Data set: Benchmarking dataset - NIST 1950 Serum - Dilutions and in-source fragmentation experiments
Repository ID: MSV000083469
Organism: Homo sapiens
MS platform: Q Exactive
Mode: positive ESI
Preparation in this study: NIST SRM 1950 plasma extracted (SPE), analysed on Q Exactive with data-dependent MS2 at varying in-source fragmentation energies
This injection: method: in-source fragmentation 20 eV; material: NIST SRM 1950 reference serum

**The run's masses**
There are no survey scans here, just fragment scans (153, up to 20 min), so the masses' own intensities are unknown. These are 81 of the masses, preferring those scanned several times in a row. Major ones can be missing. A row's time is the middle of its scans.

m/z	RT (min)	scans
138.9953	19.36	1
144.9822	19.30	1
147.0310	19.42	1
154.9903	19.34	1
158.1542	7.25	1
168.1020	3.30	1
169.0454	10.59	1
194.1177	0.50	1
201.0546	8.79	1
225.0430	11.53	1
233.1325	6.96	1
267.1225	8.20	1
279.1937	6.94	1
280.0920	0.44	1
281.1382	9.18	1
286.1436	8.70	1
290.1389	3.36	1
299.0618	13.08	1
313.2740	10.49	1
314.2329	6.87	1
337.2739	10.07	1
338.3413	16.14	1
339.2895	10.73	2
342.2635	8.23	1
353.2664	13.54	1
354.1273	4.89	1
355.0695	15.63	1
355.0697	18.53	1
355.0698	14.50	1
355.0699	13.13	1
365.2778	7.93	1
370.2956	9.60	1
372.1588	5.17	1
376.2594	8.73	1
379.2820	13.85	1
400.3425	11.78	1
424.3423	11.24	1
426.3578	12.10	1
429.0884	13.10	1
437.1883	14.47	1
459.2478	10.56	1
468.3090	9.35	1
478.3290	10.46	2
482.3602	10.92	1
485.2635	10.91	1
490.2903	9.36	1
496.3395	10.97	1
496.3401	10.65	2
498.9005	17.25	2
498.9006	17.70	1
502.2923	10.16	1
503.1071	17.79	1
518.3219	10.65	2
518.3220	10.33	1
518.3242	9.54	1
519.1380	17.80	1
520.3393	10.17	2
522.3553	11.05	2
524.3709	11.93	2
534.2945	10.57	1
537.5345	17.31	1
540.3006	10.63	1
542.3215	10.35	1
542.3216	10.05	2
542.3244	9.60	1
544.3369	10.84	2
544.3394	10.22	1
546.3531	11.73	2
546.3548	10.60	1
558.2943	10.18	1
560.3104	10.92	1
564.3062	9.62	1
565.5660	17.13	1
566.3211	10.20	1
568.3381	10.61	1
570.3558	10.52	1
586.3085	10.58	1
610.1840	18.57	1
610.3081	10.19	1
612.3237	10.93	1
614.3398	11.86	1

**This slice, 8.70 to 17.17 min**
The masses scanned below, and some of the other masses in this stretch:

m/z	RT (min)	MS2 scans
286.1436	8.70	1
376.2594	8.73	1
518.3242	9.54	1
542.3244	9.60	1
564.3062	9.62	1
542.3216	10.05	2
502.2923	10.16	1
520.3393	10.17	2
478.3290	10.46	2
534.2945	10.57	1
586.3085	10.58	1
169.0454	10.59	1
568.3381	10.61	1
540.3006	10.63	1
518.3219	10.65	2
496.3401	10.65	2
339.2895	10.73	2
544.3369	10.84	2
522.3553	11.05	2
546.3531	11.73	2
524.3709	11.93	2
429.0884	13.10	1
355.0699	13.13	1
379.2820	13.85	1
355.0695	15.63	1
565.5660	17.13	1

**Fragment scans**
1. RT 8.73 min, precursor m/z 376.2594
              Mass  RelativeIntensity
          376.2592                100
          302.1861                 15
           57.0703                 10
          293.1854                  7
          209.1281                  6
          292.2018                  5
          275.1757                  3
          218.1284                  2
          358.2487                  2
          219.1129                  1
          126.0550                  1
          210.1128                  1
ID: [M+H]+ of C21H33N3O3, probably CC(C)(C)C(=O)Nc1cc(NC(=O)C(C)(C)C)cc(NC(=O)C(C)(C)C)c1.
Structure candidates for C21H33N3O3 [M+H]+, most likely first:
CC(C)(C)C(=O)Nc1cc(NC(=O)C(C)(C)C)cc(NC(=O)C(C)(C)C)c1 (0.74)
not listed (0.26)
Peak formulas, by exact mass:
m/z 376.2592 precursor
m/z 358.2487 C21H32N3O2+ (loss of H2O)
m/z 302.1861 C17H24N3O2+ (loss of C4H10O)
m/z 293.1854 C16H25N2O3+ (loss of C5H9N)
m/z 292.2018 C16H26N3O2+ (loss of C5H8O)
m/z 275.1757 C16H23N2O2+
m/z 219.1129 C12H15N2O2+
m/z 218.1284 C12H16N3O+
m/z 209.1281 C11H17N2O2+
m/z 126.0550 C6H8NO2+
m/z 57.0703 C4H9+

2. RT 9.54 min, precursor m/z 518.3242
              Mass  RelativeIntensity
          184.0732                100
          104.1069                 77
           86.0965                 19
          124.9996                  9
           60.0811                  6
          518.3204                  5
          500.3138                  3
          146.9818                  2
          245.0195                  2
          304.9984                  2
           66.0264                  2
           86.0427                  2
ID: C26H49NO7P+; most likely C26H48NO7P as [M+H]+. No structure assigned. Likely class: Glycerophospholipids.
Peak formulas, by exact mass:
m/z 518.3204 precursor
m/z 184.0732 C5H15NO4P+
m/z 124.9996 C2H6O4P+
m/z 104.1069 C5H14NO+
m/z 86.0965 C5H12N+
m/z 60.0811 C3H10N+

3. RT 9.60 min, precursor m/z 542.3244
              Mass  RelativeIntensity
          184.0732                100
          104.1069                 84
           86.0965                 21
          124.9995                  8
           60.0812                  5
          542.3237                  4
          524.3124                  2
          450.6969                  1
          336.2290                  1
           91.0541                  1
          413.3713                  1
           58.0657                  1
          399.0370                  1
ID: Fragments are those of a lysophosphatidylcholine. Mass fits LPC 20:5, C28H48NO7P, as [M+H]+.
Peak formulas, by exact mass:
m/z 542.3237 precursor
m/z 184.0732 C5H15NO4P+
m/z 124.9995 C2H6O4P+
m/z 104.1069 C5H14NO+
m/z 86.0965 C5H12N+
m/z 60.0812 C3H10N+

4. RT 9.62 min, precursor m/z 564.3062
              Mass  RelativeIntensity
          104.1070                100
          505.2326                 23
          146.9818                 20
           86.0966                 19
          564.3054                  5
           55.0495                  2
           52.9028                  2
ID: Elutes with scan 3, and the two masses fit one molecule, C28H48NO7P, as [M+H]+ there and [M+Na]+ here. Tentatively the lipid LPC 20:5 (C28H48NO7P, [M+Na]+).
Peak formulas, by exact mass:
m/z 564.3054 precursor
m/z 505.2326 C25H39NaO7P+ (loss of C3H9N)
m/z 146.9818 C2H5NaO4P+
m/z 104.1070 C5H14NO+
m/z 86.0966 C5H12N+

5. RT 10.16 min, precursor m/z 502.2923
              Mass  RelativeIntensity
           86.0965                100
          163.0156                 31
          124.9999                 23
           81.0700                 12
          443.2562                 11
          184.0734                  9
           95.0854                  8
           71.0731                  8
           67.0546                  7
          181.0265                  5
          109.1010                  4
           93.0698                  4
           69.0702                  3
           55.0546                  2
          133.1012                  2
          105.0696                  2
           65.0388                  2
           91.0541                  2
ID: C25H45NO7P+; most likely C25H44NO7P as [M+H]+. No structure assigned.
Structure candidates for C25H44NO7P [M+H]+, most likely first:
C[N+](C)(C)CCOP(=O)([O-])OCC(O)COC(=O)CCCCCCCCCCc1ccccc1 (in silico) (0.08)
not listed (0.92)
Peak formulas, by exact mass:
m/z 443.2562 C23H40O6P+ (loss of C2H5NO)
m/z 184.0734 C5H15NO4P+
m/z 181.0265 C5H10O5P+
m/z 163.0156 C5H8O4P+
m/z 124.9999 C2H6O4P+
m/z 95.0854 C7H11+
m/z 86.0965 C5H12N+
m/z 81.0700 C6H9+
m/z 67.0546 C5H7+

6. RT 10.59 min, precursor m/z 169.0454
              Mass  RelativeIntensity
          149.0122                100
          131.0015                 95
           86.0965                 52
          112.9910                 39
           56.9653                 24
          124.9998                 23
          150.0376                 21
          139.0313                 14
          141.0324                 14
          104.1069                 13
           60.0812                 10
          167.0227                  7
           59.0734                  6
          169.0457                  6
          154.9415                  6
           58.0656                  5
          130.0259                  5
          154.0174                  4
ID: Formula: undetermined. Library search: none.

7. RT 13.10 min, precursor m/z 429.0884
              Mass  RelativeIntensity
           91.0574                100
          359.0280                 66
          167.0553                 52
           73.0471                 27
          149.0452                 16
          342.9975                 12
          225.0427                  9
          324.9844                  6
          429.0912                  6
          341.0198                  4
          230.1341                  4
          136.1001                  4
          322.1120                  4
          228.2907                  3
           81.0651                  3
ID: Likely siloxane background ion.

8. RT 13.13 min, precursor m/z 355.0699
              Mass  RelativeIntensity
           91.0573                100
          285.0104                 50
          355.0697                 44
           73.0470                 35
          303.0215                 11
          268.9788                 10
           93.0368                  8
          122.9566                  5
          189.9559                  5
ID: Likely siloxane background ion.

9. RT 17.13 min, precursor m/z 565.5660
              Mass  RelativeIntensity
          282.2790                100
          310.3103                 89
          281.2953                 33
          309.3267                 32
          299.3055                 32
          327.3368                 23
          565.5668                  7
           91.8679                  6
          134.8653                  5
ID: Likely N-[2-(hexadecanoylamino)ethyl]octadecanamide, CCCCCCCCCCCCCCCCCC(=O)NCCNC(=O)CCCCCCCCCCCCCCC or a close isomer (C36H72N2O2, [M+H]+).
Peak formulas, by exact mass:
m/z 565.5668 precursor
m/z 327.3368 C20H43N2O+
m/z 310.3103 C20H40NO+
m/z 309.3267 C20H41N2+
m/z 299.3055 C18H39N2O+
m/z 282.2790 C18H36NO+
m/z 281.2953 C18H37N2+

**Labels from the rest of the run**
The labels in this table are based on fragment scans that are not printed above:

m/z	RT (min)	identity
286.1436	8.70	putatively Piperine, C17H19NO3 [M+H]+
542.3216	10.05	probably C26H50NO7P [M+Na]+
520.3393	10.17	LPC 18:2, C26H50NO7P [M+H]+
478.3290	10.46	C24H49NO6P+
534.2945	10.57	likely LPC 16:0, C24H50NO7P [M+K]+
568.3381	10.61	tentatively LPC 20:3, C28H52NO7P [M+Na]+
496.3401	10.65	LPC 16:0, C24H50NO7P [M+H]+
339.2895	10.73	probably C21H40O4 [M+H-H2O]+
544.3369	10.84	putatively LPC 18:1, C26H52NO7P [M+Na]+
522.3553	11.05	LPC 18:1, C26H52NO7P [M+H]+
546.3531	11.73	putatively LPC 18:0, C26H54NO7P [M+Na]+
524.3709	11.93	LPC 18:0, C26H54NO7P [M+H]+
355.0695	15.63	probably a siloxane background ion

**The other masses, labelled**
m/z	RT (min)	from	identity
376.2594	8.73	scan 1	likely CC(C)(C)C(=O)Nc1cc(NC(=O)C(C)(C)C)cc(NC(=O)C(C)(C)C)c1, C21H33N3O3 [M+H]+, usually a lab contaminant
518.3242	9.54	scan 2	probably C26H48NO7P [M+H]+
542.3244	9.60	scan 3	LPC 20:5, C28H48NO7P [M+H]+
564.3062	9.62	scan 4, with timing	probably [M+Na]+ of the molecule that gives 542.3244 (LPC 20:5)
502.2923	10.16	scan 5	probably C25H44NO7P [M+H]+
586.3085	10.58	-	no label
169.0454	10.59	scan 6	no label
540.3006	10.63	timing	probably [M+2Na-H]+ of the molecule that gives 534.2945 (likely LPC 16:0)
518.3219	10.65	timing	probably [M+Na]+ of the molecule that gives 496.3401 (LPC 16:0)
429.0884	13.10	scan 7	probably a siloxane background ion
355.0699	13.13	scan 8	probably a siloxane background ion
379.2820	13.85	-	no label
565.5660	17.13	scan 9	likely N-[2-(hexadecanoylamino)ethyl]octadecanamide or an isomer, C36H72N2O2 [M+H]+, usually a lab contaminant

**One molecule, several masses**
- At 9.60 min, 2 masses probably come from one molecule, LPC 20:5 (C28H48NO7P): 542.3244 [M+H]+ and 564.3062 [M+Na]+.
- At 10.57 min, 2 masses probably come from one molecule, likely LPC 16:0 (C24H50NO7P): 534.2945 [M+K]+ and 540.3006 [M+2Na-H]+.
- At 10.65 min, 2 masses probably come from one molecule, LPC 16:0 (C24H50NO7P): 496.3401 [M+H]+ and 518.3219 [M+Na]+.